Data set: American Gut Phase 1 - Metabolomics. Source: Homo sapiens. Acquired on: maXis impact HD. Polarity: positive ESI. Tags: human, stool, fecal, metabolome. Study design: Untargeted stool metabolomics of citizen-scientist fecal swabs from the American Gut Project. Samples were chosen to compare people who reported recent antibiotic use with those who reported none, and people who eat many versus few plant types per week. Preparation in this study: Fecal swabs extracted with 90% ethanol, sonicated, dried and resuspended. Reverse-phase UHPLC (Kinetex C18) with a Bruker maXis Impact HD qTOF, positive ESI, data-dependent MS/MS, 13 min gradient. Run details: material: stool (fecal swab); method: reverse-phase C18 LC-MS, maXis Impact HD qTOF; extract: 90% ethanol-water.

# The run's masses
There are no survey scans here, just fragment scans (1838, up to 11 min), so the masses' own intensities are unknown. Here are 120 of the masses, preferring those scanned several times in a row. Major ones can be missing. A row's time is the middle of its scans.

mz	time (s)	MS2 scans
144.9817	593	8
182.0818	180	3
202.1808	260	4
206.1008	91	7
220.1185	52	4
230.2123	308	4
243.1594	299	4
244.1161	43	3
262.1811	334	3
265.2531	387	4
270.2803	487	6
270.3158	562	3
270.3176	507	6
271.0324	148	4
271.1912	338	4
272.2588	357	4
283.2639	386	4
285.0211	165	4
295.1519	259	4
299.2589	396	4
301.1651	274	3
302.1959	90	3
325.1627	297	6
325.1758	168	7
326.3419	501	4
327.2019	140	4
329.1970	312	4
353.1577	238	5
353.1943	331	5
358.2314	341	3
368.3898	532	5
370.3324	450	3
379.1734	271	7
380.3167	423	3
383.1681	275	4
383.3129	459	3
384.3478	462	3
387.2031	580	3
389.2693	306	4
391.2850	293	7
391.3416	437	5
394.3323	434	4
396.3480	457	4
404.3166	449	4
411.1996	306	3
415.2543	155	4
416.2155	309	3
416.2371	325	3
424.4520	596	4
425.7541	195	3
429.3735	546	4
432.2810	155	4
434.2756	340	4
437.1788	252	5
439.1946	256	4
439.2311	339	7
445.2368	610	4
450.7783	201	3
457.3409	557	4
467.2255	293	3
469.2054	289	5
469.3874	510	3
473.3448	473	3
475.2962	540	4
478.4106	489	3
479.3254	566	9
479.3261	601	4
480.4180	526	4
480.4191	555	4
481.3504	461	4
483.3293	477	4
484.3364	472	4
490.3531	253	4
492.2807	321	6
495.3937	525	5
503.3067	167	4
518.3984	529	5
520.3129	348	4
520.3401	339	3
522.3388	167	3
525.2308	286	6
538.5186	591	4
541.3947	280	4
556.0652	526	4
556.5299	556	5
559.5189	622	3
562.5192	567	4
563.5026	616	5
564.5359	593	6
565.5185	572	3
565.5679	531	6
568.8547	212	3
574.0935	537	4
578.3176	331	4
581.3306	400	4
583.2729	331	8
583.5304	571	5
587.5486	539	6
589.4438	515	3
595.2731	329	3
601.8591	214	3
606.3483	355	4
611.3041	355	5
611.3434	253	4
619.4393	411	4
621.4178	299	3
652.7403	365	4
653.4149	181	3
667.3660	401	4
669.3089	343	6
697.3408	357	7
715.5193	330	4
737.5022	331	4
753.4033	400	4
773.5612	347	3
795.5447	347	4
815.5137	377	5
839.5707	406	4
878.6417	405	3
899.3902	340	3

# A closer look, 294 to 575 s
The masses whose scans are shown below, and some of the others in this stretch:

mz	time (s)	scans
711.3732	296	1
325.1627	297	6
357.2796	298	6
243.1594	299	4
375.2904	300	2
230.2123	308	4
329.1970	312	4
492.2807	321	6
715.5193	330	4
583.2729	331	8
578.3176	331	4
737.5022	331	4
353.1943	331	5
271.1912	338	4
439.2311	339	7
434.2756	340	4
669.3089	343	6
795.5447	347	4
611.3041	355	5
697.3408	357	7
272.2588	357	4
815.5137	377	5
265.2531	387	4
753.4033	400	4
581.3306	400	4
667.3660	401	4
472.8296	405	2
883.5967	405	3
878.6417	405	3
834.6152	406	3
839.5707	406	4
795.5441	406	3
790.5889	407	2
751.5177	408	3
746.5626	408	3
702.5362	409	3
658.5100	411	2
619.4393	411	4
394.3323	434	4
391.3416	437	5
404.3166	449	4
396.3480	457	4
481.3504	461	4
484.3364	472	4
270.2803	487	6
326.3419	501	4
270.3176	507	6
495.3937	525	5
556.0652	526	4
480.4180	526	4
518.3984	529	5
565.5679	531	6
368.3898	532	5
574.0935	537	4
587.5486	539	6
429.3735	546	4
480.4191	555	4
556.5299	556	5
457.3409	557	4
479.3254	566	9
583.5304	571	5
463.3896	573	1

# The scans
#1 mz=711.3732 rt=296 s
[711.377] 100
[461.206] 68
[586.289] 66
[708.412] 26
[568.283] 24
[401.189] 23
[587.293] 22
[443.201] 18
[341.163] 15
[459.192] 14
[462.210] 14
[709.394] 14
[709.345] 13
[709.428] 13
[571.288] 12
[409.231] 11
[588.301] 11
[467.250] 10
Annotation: Not annotated.

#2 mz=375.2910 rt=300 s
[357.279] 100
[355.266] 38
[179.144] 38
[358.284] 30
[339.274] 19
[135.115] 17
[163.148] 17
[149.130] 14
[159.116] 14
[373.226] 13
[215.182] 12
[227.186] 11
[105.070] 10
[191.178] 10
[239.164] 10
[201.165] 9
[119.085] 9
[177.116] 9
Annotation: Tentative composition C24H39O3+.
Assigned peaks: 105.070 C8H9+; 119.085 C9H11+; 159.116 C12H15+; 163.148 C12H19+; 179.144 C12H19O+; 239.164 C14H23O3+; 357.279 C24H37O2+

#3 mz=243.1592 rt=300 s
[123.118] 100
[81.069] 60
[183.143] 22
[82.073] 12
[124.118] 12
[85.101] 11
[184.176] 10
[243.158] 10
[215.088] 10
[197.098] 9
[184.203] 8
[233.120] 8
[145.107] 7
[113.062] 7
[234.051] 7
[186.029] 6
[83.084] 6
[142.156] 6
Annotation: Likely formula C13H22O4 ([M+H]+, ion C13H23O4+).
Assigned peaks: 85.101 C6H13+; 123.118 C9H15+; 243.158 precursor

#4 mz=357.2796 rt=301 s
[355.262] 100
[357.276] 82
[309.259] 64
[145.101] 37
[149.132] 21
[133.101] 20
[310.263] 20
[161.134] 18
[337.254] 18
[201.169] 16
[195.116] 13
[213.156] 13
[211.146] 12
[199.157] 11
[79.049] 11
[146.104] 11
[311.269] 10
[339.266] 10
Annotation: Formula candidates: C24H37O2+, score 0.93. If C24H37O2+: assigned product ions: 309.259 C23H33+, 195.116 C15H15+, 149.132 C11H17+, 145.101 C11H13+, 133.101 C10H13+.

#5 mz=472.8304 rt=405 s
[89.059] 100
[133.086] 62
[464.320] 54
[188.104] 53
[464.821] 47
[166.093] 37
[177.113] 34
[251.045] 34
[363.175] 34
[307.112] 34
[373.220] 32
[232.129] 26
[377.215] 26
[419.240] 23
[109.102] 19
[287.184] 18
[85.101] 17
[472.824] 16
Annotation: Low-mass fragments fit 133.086 C6H13O3+, 89.059 C4H9O2+, 85.101 C6H13+.

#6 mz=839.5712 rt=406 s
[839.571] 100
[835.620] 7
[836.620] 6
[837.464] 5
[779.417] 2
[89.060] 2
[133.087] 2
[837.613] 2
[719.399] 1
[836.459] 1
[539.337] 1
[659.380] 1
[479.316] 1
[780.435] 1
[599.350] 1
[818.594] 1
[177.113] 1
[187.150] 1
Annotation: Tentative composition C41H84NaO15+. This ion alone may not settle the call.

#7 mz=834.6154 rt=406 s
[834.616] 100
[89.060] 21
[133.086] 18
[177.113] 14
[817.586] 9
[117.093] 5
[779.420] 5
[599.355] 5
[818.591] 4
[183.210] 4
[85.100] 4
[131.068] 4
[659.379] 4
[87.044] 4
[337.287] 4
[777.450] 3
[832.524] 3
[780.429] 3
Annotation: Tentative composition C41H88NO15+. A better scan would help confirm this.

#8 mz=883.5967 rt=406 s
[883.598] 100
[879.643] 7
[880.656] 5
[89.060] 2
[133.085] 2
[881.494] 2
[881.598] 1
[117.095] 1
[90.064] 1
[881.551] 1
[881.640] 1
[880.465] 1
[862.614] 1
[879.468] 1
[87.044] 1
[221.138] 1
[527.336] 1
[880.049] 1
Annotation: Tentative composition C43H88NaO16+. This ion alone may not settle the call.

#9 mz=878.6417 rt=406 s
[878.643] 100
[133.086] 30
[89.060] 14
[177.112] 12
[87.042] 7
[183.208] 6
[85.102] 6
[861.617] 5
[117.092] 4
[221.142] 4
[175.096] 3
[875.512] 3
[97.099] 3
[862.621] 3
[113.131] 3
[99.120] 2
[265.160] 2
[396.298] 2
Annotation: [M+NH4]+ of C43H88O16; probably CCCCCCCCCCCCCOCCOCCOCCOCCOCCOCCOCCOCCOCCOCCOCCOCCOCCOCCOCCO or a near isomer.
Assigned peaks: 85.102 C6H13+; 89.060 C4H9O2+; 133.086 C6H13O3+; 177.112 C8H17O4+; 265.160 C19H21O+; 861.617 C43H89O16+; 878.643 precursor

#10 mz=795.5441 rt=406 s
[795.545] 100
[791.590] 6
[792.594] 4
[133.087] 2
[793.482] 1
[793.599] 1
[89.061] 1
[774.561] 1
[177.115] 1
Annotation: Ion formula C39H80NaO14+; adduct and structure open. This ion alone may not settle the call.

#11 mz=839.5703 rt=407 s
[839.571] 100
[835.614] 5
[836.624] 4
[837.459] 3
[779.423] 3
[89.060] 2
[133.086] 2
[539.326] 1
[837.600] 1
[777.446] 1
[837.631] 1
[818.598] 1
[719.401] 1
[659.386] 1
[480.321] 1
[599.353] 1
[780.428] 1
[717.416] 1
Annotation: Tentative composition C41H84NaO15+. This ion alone may not settle the call.

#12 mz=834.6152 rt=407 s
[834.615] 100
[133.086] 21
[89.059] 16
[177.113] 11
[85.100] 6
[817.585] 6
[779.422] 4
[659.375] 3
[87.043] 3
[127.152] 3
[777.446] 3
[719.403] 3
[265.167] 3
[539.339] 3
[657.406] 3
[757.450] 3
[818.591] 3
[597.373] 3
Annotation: Tentative composition C41H88NO15+. A better scan would help confirm this.

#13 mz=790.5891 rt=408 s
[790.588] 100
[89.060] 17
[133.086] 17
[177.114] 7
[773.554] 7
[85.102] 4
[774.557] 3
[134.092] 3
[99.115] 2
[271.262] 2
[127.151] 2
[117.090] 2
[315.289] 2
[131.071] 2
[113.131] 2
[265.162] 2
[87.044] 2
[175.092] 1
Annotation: Likely formula C39H80O14 ([M+NH4]+, ion C39H84NO14+). Class: Organooxygen compounds.
Structure candidates for C39H80O14 [M+NH4]+, most likely first: CCCCCCCCCCCCCOCCOCCOCCOCCOCCOCCOCCOCCOCCOCCOCCOCCOCCO 0.37; CC(C)CCCCCCCCCCOCCOCCOCCOCCOCCOCCOCCOCCOCCOCCOCCOCCOCCO 0.06; not listed 0.57
Assigned peaks: 85.102 C6H13+; 87.044 C4H7O2+; 89.060 C4H9O2+; 117.090 C6H13O2+; 131.071 C6H11O3+; 133.086 C6H13O3+; 271.262 C17H35O2+; 315.289 C19H39O3+; 774.557 C38H80NO14+; 790.588 precursor

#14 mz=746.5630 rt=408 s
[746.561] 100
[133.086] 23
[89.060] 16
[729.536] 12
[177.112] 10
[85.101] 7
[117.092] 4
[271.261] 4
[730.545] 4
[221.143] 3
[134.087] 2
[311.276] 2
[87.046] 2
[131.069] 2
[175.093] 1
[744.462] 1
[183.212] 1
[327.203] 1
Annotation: Tentative composition C37H80NO13+. A better scan would help confirm this.
Structure candidates for C37H76O13 [M+NH4]+, most likely first: CCCCCCCCCCCCCOCCOCCOCCOCCOCCOCCOCCOCCOCCOCCOCCOCCO 0.20; not listed 0.80
Assigned peaks: 85.101 C6H13+; 89.060 C4H9O2+; 133.086 C6H13O3+; 177.112 C8H17O4+; 729.536 C37H77O13+; 746.561 precursor

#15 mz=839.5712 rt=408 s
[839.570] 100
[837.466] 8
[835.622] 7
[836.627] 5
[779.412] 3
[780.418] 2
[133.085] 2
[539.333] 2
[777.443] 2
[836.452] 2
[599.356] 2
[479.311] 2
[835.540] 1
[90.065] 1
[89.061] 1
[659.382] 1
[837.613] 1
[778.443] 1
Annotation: Tentative composition C41H84NaO15+. This ion alone may not settle the call.

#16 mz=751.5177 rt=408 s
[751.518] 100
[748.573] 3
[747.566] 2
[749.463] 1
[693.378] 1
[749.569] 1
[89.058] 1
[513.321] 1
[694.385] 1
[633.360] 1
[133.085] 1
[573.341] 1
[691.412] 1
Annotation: Ion formula C37H76NaO13+; adduct and structure open. This ion alone may not settle the call.

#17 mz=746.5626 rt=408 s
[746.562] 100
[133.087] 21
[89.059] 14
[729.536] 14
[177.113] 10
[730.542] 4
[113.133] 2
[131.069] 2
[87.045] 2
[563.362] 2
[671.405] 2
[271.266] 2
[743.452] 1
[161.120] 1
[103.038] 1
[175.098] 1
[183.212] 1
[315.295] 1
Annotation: [M+NH4]+ of C37H76O13; a weak lead is CCCCCCCCCCCCCOCCOCCOCCOCCOCCOCCOCCOCCOCCOCCOCCOCCO or something close to it. Class: Organooxygen compounds. A better scan would help confirm this.
Structure candidates for C37H76O13 [M+NH4]+, most likely first: CCCCCCCCCCCCCOCCOCCOCCOCCOCCOCCOCCOCCOCCOCCOCCOCCO 0.36; not listed 0.64
Assigned peaks: 89.059 C4H9O2+; 113.133 C8H17+; 131.069 C6H11O3+; 133.087 C6H13O3+; 177.113 C8H17O4+; 729.536 C37H77O13+; 746.562 precursor

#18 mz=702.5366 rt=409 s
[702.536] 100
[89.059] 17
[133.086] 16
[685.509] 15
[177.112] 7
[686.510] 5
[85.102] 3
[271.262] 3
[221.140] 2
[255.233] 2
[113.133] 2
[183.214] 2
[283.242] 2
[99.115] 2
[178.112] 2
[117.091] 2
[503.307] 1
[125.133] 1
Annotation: [M+NH4]+ of C35H72O12; a weak lead is CCCCCCCCCCCCCOCCOCCOCCOCCOCCOCCOCCOCCOCCOCCOCCO or something close to it.
Structure candidates for C35H72O12 [M+NH4]+, most likely first: CCCCCCCCCCCCCOCCOCCOCCOCCOCCOCCOCCOCCOCCOCCOCCO 0.41; CC(C)CCCCCCCCCCOCCOCCOCCOCCOCCOCCOCCOCCOCCOCCOCCO 0.07; not listed 0.52
Assigned peaks: 85.102 C6H13+; 89.059 C4H9O2+; 113.133 C8H17+; 117.091 C6H13O2+; 125.133 C9H17+; 133.086 C6H13O3+; 177.112 C8H17O4+; 221.140 C13H19NO2+•; 255.233 C16H31O2+; 283.242 C21H31+; 503.307 C22H47O12+; 685.509 C35H73O12+; 702.536 precursor

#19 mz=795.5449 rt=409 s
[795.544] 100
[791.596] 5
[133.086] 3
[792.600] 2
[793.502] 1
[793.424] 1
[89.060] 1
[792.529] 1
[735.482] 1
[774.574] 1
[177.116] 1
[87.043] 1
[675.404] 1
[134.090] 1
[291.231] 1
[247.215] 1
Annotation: Comes out with scan 13, and together they fit one molecule, C39H80O14, as [M+NH4]+ there and [M+Na]+ here. That would make the ion C39H80NaO14+.

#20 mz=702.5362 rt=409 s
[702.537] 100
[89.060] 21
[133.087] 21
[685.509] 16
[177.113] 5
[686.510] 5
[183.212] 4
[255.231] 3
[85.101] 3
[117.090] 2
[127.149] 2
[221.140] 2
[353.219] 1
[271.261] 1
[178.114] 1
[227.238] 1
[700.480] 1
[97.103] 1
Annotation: [M+NH4]+ of C35H72O12; a weak lead is CCCCCCCCCCCCCOCCOCCOCCOCCOCCOCCOCCOCCOCCOCCOCCO or something close to it.
Structure candidates for C35H72O12 [M+NH4]+, most likely first: CCCCCCCCCCCCCOCCOCCOCCOCCOCCOCCOCCOCCOCCOCCOCCO 0.41; CC(C)CCCCCCCCCCOCCOCCOCCOCCOCCOCCOCCOCCOCCOCCOCCO 0.07; not listed 0.52
Assigned peaks: 85.101 C6H13+; 89.060 C4H9O2+; 133.087 C6H13O3+; 177.113 C8H17O4+; 227.238 C15H31O+; 255.231 C16H31O2+; 685.509 C35H73O12+; 702.537 precursor

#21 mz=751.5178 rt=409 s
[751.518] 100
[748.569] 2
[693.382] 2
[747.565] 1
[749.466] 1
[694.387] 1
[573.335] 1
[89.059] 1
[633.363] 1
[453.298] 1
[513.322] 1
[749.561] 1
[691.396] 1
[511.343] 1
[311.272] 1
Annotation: Elutes with scan 17, and the two masses fit one molecule, C37H76O13, as [M+NH4]+ there and [M+Na]+ here. So this ion is probably C37H76NaO13+.

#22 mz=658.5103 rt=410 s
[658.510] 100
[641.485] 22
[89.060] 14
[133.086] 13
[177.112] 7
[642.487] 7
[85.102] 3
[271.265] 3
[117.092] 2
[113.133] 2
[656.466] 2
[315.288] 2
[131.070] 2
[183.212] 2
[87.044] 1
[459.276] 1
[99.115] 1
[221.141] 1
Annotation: [M+NH4]+ of C33H68O11; a weak lead is C13-Alcohol-10-ethoxylate, CCCCCCCCCCCCCOCCOCCOCCOCCOCCOCCOCCOCCOCCOCCO or something close to it.
Structure candidates for C33H68O11 [M+NH4]+, most likely first: C13-Alcohol-10-ethoxylate, CCCCCCCCCCCCCOCCOCCOCCOCCOCCOCCOCCOCCOCCOCCO 0.40; CC(C)CCCCCCCCCCOCCOCCOCCOCCOCCOCCOCCOCCOCCOCCO 0.07; not listed 0.53
Assigned peaks: 85.102 C6H13+; 87.044 C4H7O2+; 89.060 C4H9O2+; 113.133 C8H17+; 117.092 C6H13O2+; 131.070 C6H11O3+; 133.086 C6H13O3+; 177.112 C8H17O4+; 183.212 C13H27+; 315.288 C19H39O3+; 641.485 C33H69O11+; 658.510 precursor

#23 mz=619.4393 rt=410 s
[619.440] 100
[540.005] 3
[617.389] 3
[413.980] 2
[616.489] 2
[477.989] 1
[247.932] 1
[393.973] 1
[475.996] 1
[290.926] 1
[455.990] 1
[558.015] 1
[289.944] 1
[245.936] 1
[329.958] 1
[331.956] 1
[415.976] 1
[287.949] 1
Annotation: Tentative composition C31H64NaO10+. This ion alone may not settle the call.

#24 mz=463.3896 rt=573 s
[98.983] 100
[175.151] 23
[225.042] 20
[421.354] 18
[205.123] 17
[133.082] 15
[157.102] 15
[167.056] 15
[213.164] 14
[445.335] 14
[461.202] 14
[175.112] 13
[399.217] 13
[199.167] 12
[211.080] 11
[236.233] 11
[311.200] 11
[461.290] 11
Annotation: Low-mass fragments fit 167.056 C6H7N4O2+, 157.102 C12H13+.

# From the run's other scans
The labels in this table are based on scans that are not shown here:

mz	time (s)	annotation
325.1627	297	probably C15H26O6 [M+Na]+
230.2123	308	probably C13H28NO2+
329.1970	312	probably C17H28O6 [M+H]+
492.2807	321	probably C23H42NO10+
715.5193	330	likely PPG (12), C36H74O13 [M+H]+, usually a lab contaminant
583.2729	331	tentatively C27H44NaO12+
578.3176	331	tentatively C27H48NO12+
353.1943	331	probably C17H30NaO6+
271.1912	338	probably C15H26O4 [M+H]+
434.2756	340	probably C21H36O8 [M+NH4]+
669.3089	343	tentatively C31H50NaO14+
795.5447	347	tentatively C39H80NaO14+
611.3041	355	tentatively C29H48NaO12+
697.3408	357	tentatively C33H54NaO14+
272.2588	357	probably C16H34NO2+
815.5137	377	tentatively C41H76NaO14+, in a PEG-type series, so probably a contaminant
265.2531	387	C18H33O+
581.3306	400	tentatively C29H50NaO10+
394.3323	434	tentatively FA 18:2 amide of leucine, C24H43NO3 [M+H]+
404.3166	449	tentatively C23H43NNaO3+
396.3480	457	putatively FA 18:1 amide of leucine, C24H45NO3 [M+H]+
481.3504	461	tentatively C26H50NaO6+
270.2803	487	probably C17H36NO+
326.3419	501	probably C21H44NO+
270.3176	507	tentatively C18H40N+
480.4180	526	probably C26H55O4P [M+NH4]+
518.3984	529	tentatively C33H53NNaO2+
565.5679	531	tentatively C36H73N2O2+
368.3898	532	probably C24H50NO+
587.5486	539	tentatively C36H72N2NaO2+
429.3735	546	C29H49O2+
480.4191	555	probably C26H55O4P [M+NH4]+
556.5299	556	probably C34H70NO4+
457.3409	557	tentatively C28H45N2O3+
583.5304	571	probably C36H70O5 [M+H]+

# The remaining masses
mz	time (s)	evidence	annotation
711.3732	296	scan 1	unknown
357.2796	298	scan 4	unknown
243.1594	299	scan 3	probably C13H22O4 [M+H]+
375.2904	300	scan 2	tentatively C24H39O3+
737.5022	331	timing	probably [M+Na]+ of the molecule that gives 715.5193 (likely PPG (12)), usually a lab contaminant
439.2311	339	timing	probably [M+Na]+ of the molecule that gives 434.2756 (C21H36O8)
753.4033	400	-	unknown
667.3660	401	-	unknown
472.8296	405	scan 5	unknown
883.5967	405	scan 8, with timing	probably [M+Na]+ of the molecule that gives 878.6417 (C43H88O16), usually a lab contaminant
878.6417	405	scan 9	likely CCCCCCCCCCCCCOCCOCCOCCOCCOCCOCCOCCOCCOCCOCCOCCOCCOCCOCCOCCO or an isomer, C43H88O16 [M+NH4]+, usually a lab contaminant
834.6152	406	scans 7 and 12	tentatively C41H88NO15+, in a PEG-type series, so probably a contaminant
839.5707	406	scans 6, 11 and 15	tentatively C41H84NaO15+
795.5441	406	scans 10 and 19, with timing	probably [M+Na]+ of the molecule that gives 790.5889 (C39H80O14), in a PEG-type series, so probably a contaminant
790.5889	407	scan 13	probably C39H80O14 [M+NH4]+, in a PEG-type series, so probably a contaminant
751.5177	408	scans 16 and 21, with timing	probably [M+Na]+ of the molecule that gives 746.5626 (C37H76O13), usually a lab contaminant
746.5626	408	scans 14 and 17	tentatively CCCCCCCCCCCCCOCCOCCOCCOCCOCCOCCOCCOCCOCCOCCOCCOCCO or an isomer, C37H76O13 [M+NH4]+, usually a lab contaminant
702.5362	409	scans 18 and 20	tentatively CCCCCCCCCCCCCOCCOCCOCCOCCOCCOCCOCCOCCOCCOCCOCCO or an isomer, C35H72O12 [M+NH4]+, usually a lab contaminant
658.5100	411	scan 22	tentatively C13-Alcohol-10-ethoxylate or an isomer, C33H68O11 [M+NH4]+, usually a lab contaminant
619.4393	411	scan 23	tentatively C31H64NaO10+
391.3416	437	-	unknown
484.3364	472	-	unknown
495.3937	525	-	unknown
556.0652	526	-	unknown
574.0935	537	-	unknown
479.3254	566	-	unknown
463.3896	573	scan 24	unknown

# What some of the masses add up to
- At 330 s, 2 masses probably come from one molecule, likely PPG (12) (C36H74O13), usually a lab contaminant: 715.5193 [M+H]+ and 737.5022 [M+Na]+.
- At 340 s, 2 masses probably come from one molecule, C21H36O8: 434.2756 [M+NH4]+ and 439.2311 [M+Na]+.
- At 405 s, 2 masses probably come from one molecule, likely CCCCCCCCCCCCCOCCOCCOCCOCCOCCOCCOCCOCCOCCOCCOCCOCCOCCOCCOCCO or an isomer (C43H88O16), usually a lab contaminant: 878.6417 [M+NH4]+ and 883.5967 [M+Na]+.
- At 407 s, 2 masses probably come from one molecule, C39H80O14, in a PEG-type series, so probably a contaminant: 790.5889 [M+NH4]+ and 795.5441 [M+Na]+.
- At 408 s, 2 masses probably come from one molecule, tentatively CCCCCCCCCCCCCOCCOCCOCCOCCOCCOCCOCCOCCOCCOCCOCCOCCO or an isomer (C37H76O13), usually a lab contaminant: 746.5626 [M+NH4]+ and 751.5177 [M+Na]+.